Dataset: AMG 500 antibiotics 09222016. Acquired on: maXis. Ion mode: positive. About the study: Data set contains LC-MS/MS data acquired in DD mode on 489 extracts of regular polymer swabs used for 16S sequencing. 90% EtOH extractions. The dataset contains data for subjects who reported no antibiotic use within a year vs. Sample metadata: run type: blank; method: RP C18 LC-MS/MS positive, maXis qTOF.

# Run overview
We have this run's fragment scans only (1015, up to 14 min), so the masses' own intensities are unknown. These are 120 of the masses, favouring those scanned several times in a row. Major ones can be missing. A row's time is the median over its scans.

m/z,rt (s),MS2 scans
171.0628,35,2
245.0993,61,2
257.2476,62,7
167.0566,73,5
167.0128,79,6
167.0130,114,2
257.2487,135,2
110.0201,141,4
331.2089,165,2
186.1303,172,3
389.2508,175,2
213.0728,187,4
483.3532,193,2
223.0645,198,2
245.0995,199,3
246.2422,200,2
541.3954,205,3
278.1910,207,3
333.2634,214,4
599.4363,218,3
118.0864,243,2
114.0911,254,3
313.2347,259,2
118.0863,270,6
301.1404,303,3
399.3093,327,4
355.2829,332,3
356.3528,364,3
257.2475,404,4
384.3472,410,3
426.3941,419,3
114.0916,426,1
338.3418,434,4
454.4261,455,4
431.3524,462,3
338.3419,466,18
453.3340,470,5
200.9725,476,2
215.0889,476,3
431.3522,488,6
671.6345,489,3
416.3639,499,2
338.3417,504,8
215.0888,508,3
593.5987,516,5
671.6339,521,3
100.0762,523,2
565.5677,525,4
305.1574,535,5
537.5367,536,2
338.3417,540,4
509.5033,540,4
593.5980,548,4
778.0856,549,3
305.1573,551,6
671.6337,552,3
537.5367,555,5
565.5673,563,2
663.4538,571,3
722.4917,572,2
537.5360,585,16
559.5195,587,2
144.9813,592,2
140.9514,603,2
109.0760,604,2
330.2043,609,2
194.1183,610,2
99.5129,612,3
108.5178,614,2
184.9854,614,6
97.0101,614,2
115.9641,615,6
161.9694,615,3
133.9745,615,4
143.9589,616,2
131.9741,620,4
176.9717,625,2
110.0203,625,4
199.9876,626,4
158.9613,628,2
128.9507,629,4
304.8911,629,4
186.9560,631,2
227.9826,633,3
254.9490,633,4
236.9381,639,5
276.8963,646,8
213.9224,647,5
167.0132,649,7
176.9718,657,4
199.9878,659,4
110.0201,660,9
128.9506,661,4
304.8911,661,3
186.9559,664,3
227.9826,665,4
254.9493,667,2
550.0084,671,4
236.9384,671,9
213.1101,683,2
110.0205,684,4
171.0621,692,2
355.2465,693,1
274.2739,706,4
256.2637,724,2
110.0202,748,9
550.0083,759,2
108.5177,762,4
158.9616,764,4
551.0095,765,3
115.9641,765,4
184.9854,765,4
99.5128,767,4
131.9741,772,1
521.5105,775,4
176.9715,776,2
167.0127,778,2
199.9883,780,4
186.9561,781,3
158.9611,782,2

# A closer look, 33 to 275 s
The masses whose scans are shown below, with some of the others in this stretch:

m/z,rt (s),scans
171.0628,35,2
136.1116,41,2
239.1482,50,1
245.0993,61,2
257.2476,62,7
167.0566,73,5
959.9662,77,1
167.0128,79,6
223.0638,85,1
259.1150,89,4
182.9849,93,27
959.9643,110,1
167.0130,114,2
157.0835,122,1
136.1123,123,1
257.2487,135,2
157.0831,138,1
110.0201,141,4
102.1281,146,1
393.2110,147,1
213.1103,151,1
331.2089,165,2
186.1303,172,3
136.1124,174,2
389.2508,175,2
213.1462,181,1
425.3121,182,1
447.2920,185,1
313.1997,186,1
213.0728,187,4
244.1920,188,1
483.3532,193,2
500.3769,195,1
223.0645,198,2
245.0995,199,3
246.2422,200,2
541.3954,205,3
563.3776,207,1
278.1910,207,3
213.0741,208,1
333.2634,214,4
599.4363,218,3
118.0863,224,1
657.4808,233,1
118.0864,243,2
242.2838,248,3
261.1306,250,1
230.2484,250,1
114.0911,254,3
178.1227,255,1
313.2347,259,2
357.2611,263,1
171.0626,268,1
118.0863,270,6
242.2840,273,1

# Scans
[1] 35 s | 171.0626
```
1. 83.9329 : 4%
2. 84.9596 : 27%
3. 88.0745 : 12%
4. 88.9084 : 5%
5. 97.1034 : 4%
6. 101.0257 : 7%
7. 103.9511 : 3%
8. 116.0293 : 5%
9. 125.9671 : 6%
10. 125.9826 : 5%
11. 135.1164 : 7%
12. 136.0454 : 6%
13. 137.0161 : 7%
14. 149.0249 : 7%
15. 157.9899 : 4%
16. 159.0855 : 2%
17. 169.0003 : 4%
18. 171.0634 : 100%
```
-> Tentative composition C6H12NaO4+. This ion alone may not settle the call.

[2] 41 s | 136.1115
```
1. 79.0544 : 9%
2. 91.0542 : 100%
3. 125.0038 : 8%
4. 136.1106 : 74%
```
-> Composition C9H14N+; not identified further.
Peak assignments:
- 79.0544 C6H7+ loss of C3H7N
- 91.0542 C7H7+ loss of C2H7N
- 136.1106 C9H14N+ (precursor)

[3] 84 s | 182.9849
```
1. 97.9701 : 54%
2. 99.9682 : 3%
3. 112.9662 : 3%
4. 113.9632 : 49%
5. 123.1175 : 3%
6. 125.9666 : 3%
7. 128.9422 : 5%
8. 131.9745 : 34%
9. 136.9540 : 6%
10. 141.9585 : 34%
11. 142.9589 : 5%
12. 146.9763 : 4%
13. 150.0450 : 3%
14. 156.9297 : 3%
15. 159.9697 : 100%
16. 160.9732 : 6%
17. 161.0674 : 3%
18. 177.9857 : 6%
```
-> Likely inorganic or metal-containing ion.

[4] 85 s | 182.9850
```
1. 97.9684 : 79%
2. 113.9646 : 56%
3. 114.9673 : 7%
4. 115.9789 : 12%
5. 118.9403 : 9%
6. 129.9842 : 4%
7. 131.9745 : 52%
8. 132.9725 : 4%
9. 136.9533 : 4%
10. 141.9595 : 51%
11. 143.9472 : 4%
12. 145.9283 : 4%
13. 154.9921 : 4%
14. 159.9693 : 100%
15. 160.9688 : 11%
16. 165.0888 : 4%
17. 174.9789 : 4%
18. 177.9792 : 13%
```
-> Likely inorganic or metal-containing ion.

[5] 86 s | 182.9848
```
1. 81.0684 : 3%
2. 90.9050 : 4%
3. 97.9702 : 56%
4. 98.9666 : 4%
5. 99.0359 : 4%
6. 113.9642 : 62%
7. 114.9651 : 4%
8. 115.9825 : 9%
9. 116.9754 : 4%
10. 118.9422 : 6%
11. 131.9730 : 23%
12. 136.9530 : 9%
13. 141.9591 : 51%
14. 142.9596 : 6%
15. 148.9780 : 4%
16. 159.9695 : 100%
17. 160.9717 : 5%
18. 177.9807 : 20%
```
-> Likely inorganic or metal-containing ion.

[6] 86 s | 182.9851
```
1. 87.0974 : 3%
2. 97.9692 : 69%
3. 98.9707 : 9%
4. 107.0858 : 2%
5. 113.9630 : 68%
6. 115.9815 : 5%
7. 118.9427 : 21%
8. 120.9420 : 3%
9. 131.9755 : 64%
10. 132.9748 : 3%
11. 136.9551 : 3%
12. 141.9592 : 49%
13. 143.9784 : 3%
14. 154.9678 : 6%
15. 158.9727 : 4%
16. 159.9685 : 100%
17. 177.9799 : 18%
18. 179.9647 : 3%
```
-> Likely inorganic or metal-containing ion.

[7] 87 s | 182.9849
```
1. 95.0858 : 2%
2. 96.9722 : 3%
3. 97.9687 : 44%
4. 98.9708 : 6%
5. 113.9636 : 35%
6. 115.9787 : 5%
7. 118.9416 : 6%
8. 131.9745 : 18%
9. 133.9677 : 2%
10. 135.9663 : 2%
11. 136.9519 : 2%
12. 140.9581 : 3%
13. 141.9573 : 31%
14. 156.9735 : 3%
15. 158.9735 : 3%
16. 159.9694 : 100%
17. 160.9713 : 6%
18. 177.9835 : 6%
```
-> Likely inorganic or metal-containing ion.

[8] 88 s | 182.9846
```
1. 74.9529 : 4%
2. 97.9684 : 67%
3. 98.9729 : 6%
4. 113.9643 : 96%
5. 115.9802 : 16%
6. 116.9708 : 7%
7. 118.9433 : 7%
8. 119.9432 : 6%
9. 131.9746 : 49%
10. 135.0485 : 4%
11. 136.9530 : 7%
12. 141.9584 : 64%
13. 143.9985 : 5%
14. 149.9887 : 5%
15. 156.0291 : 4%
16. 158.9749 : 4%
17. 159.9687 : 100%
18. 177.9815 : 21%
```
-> Likely inorganic or metal-containing ion.

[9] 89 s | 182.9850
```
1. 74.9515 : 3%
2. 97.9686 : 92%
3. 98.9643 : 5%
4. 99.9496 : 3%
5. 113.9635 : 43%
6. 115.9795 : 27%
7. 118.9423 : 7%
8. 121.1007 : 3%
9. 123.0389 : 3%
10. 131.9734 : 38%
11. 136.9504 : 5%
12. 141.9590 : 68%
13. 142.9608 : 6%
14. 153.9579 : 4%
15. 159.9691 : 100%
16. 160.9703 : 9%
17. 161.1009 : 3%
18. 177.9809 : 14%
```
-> Likely inorganic or metal-containing ion.

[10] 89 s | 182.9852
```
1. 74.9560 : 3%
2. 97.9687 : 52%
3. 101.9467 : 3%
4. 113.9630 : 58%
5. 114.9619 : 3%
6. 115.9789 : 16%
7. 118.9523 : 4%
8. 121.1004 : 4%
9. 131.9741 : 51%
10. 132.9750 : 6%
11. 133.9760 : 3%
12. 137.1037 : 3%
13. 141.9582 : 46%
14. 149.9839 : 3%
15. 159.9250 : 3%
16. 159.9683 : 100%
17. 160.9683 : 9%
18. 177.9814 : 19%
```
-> Likely inorganic or metal-containing ion.

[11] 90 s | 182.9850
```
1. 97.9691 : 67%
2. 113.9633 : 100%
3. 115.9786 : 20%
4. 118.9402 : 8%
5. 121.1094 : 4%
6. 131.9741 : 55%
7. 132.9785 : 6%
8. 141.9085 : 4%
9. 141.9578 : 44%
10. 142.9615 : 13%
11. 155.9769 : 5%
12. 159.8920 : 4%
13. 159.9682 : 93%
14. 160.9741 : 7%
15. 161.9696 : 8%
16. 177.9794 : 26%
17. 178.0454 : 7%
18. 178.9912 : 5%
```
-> Likely inorganic or metal-containing ion.

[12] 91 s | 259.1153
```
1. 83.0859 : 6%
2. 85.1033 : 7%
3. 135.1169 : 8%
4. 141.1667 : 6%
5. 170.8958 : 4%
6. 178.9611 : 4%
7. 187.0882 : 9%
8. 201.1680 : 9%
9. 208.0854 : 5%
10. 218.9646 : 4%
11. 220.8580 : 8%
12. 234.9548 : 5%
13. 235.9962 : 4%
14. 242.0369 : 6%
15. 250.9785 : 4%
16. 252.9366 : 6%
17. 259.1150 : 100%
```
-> Tentative composition C10H20NaO6+. This ion alone may not settle the call.

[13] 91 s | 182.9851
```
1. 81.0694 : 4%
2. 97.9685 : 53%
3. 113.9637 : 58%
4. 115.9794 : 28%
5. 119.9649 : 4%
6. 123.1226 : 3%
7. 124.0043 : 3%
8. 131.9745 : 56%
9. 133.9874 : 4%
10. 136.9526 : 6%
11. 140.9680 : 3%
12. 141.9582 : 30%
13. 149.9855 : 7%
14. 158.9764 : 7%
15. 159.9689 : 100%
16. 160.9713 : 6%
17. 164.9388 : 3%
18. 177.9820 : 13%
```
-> Likely inorganic or metal-containing ion.

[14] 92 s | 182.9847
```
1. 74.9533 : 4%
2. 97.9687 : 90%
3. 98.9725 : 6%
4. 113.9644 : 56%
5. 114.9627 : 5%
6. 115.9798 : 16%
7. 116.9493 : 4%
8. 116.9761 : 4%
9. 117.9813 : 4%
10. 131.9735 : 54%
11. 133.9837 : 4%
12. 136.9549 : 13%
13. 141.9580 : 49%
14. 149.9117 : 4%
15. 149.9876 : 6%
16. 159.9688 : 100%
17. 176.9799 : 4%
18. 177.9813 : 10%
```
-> Likely inorganic or metal-containing ion.

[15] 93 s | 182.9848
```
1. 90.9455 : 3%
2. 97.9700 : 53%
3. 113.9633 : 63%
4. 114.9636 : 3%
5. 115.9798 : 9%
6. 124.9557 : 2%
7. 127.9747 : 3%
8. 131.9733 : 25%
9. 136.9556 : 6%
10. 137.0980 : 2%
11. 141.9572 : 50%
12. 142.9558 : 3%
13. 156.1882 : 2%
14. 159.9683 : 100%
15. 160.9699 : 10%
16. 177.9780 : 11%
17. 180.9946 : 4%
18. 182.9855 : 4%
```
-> Likely inorganic or metal-containing ion.

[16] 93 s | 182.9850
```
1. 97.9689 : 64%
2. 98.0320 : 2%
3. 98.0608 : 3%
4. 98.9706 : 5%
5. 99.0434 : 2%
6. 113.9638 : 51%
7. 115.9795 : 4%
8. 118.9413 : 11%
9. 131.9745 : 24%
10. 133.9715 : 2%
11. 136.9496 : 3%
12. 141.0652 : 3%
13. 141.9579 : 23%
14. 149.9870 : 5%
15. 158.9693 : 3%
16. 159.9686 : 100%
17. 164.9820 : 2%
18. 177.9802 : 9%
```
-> Likely inorganic or metal-containing ion.

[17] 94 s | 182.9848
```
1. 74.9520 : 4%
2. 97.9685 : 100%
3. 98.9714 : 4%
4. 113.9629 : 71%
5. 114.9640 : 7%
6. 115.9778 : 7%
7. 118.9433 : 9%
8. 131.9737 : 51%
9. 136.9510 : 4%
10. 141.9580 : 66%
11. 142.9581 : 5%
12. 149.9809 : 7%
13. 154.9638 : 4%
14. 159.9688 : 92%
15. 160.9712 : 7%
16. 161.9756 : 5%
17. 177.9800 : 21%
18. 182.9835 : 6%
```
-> Likely inorganic or metal-containing ion.

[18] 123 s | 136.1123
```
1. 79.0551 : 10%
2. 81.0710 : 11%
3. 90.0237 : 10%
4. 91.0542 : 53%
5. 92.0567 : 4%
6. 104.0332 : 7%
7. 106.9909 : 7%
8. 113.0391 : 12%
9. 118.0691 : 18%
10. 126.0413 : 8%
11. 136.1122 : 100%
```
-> Composition C9H14N+; not identified further.

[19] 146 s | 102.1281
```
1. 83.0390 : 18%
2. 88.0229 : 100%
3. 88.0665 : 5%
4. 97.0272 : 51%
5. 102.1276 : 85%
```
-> Tentative composition C6H16N+. Some main peaks are unassigned, so the spectrum may be mixed.

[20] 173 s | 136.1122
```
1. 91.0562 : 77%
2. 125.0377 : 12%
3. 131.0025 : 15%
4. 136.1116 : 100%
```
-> Composition C9H14N+; not identified further.

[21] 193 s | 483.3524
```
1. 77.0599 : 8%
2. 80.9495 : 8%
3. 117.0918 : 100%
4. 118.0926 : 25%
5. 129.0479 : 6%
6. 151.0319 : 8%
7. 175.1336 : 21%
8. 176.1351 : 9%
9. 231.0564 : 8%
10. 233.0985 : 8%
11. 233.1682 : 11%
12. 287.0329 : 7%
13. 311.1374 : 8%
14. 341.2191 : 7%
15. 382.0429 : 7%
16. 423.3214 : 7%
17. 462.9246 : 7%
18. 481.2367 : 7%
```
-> Likely PPG (8), CC(O)COC(C)COC(C)COC(C)COC(C)COC(C)COC(C)COC(C)CO (C24H50O9, [M+H]+). Likely class: Organooxygen compounds.
Peak assignments:
- 77.0599 C3H9O2+
- 117.0918 C6H13O2+
- 175.1336 C9H19O3+
Ranked candidates for C24H50O9 [M+H]+:
- 83% PPG (8), CC(O)COC(C)COC(C)COC(C)COC(C)COC(C)COC(C)COC(C)CO
- 4% CC(O)COC(C)COC(C)COC(C)COCC(C)OCC(C)OCC(C)OCC(C)O
- 13% none of these

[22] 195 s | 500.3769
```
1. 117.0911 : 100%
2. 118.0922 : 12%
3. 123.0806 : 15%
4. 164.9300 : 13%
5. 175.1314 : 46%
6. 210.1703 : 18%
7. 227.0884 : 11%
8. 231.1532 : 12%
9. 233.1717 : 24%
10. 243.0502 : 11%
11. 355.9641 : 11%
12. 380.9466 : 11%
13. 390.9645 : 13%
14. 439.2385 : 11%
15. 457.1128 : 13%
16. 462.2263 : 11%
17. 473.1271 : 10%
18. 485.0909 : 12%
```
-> Appears at about the same time as scan 21, and the two masses fit one molecule, C24H50O9, as [M+H]+ there and [M+NH4]+ here. That would make the ion C24H54NO9+.

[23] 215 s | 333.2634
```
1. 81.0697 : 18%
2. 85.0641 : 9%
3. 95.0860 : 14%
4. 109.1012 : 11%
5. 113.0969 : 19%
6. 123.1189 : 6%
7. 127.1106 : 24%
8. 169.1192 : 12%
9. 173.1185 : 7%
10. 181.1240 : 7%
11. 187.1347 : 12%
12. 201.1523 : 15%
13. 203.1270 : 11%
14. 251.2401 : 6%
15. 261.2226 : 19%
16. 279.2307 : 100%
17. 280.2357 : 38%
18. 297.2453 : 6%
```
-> C18H37O5+; most likely C18H36O5 as [M+H]+. No structure assigned. Likely class: Fatty Acyls.
Peak assignments:
- 81.0697 C6H9+
- 85.0641 C5H9O+
- 95.0860 C7H11+
- 109.1012 C8H13+
- 113.0969 C7H13O+
- 127.1106 C8H15O+
- 203.1270 C10H19O4+
- 261.2226 C18H29O+
- 279.2307 C18H31O2+ loss of 3 H2O
Ranked candidates for C18H36O5 [M+H]+:
- 9% 10,11,12-trihydroxyoctadecanoic acid, CCCCCCC(O)C(O)C(O)CCCCCCCCC(=O)O
- 4% 9,11,12-trihydroxyoctadecanoic acid, CCCCCCC(O)C(O)CC(O)CCCCCCCC(=O)O
- 4% 9,10,12-trihydroxyoctadecanoic acid, CCCCCCC(O)CC(O)C(O)CCCCCCCC(=O)O
- 3% Isophloionolic acid, O=C(O)CCCCCCCC(O)C(O)CCCCCCCCO
- 80% none of these

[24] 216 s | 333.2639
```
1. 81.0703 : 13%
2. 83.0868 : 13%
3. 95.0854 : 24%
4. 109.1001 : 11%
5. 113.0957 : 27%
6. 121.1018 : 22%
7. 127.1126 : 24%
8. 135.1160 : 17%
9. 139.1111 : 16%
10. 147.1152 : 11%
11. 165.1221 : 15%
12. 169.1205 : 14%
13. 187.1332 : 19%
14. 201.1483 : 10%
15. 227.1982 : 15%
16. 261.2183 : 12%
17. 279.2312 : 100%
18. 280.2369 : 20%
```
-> C18H37O5+; most likely C18H36O5 as [M+H]+. No structure assigned. Likely class: Fatty Acyls.
Peak assignments:
- 81.0703 C6H9+
- 95.0854 C7H11+
- 109.1001 C8H13+
- 113.0957 C7H13O+
- 121.1018 C9H13+
- 127.1126 C8H15O+
- 135.1160 C10H15+
- 139.1111 C9H15O+
- 187.1332 C10H19O3+
- 201.1483 C11H21O3+
- 279.2312 C18H31O2+ loss of 3 H2O
Ranked candidates for C18H36O5 [M+H]+:
- 9% 10,11,12-trihydroxyoctadecanoic acid, CCCCCCC(O)C(O)C(O)CCCCCCCCC(=O)O
- 4% 9,11,12-trihydroxyoctadecanoic acid, CCCCCCC(O)C(O)CC(O)CCCCCCCC(=O)O
- 4% 9,10,12-trihydroxyoctadecanoic acid, CCCCCCC(O)CC(O)C(O)CCCCCCCC(=O)O
- 3% Isophloionolic acid, O=C(O)CCCCCCCC(O)C(O)CCCCCCCCO
- 80% none of these

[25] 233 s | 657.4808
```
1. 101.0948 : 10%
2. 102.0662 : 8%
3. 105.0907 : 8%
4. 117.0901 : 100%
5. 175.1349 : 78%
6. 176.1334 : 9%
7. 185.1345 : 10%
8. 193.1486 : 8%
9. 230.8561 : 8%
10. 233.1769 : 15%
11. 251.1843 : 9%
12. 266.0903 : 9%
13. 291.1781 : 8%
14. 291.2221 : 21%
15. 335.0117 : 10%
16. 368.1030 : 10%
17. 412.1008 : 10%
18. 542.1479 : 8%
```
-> Tentative composition C33H69O12+. This scan alone may not settle the call. Some main peaks are unassigned, so the spectrum may be mixed.

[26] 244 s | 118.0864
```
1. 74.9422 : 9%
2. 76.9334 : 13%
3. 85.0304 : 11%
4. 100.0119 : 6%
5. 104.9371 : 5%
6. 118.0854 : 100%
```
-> Composition C5H12NO2+; not identified further.

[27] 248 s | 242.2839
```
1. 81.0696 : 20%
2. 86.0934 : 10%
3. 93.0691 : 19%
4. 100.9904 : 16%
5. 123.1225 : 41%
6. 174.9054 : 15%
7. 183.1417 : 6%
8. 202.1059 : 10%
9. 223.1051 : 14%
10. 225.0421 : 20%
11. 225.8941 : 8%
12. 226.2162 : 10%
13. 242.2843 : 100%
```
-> Tentative composition C16H36N+.

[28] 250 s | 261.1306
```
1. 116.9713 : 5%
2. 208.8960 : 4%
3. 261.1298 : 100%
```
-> Tentative composition C10H22NaO6+. This scan alone may not settle the call.

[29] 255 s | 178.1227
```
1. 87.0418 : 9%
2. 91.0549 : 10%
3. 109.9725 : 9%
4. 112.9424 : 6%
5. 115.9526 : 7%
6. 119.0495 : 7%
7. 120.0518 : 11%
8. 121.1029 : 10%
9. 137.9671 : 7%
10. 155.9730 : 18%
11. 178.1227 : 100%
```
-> Tentative composition C11H16NO+.

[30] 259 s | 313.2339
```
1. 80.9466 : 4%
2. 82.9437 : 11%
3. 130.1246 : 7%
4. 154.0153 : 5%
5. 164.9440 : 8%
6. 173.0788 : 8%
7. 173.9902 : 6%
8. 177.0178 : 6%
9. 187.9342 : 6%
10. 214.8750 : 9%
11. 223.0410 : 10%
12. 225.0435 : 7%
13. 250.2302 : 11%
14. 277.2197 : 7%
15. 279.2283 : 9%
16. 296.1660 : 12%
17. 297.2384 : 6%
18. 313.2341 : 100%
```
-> Tentative composition C16H34NaO4+. This ion alone may not settle the call.

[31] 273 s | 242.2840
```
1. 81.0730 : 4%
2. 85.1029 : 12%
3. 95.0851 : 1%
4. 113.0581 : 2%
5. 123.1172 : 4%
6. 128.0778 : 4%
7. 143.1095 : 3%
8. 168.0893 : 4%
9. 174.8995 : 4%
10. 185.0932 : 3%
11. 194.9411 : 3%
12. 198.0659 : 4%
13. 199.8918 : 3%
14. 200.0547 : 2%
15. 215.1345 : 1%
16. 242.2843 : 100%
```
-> Tentative composition C16H36N+.

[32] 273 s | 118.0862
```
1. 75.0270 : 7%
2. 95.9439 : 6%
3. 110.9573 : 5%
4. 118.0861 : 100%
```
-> Tentative composition C5H12NO2+.

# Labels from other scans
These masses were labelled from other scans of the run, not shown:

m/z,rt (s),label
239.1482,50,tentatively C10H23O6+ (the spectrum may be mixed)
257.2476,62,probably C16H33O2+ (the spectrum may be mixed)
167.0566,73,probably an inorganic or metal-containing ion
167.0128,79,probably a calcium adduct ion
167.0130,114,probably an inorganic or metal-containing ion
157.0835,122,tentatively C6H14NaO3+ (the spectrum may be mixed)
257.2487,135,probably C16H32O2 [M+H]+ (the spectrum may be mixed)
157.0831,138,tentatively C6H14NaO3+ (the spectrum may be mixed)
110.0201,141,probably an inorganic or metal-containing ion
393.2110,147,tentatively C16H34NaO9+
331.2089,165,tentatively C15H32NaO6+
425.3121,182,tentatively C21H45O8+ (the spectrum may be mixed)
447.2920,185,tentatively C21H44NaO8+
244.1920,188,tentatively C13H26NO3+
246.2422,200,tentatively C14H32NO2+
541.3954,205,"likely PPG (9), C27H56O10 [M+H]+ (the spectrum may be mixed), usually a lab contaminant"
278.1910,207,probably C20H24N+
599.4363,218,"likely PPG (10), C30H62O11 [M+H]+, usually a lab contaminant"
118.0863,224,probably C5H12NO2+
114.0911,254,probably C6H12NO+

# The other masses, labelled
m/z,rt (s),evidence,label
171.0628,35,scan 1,tentatively C6H12NaO4+
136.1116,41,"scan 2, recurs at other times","C9H14N+ (perhaps background, or a peak's tail)"
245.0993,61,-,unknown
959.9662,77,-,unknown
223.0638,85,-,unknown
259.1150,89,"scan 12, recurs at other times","tentatively C10H20NaO6+ (perhaps background, or a peak's tail)"
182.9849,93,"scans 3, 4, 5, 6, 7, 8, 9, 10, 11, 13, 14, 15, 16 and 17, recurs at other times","probably an inorganic or metal-containing ion (perhaps background, or a peak's tail)"
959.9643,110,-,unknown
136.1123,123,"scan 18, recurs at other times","probably C9H14N+ (perhaps background, or a peak's tail)"
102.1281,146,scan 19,tentatively C6H16N+ (the spectrum may be mixed)
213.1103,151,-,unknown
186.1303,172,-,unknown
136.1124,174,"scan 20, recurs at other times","probably C9H14N+ (perhaps background, or a peak's tail)"
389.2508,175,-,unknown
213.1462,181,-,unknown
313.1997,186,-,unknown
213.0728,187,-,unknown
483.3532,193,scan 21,"likely PPG (8), C24H50O9 [M+H]+, usually a lab contaminant"
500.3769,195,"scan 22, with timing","probably [M+NH4]+ of the molecule that gives 483.3532 (likely PPG (8)), usually a lab contaminant"
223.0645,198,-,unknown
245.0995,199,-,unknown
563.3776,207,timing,"probably [M+Na]+ of the molecule that gives 541.3954 (likely PPG (9)), usually a lab contaminant"
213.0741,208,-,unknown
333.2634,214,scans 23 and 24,probably C18H36O5 [M+H]+
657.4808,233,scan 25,tentatively C33H69O12+ (the spectrum may be mixed)
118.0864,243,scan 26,probably C5H12NO2+
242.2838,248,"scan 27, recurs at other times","tentatively C16H36N+ (perhaps background, or a peak's tail)"
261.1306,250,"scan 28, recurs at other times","tentatively C10H22NaO6+ (perhaps background, or a peak's tail)"
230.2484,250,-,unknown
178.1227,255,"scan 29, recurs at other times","tentatively C11H16NO+ (perhaps background, or a peak's tail)"
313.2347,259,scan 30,tentatively C16H34NaO4+
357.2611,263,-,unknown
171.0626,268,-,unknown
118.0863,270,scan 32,tentatively C5H12NO2+
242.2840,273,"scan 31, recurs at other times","tentatively C16H36N+ (perhaps background, or a peak's tail)"

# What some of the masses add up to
- At 193 s, 2 masses probably come from one molecule, likely PPG (8) (C24H50O9), usually a lab contaminant: 483.3532 [M+H]+ and 500.3769 [M+NH4]+.
- At 205 s, 2 masses probably come from one molecule, likely PPG (9) (C27H56O10), usually a lab contaminant: 541.3954 [M+H]+ and 563.3776 [M+Na]+.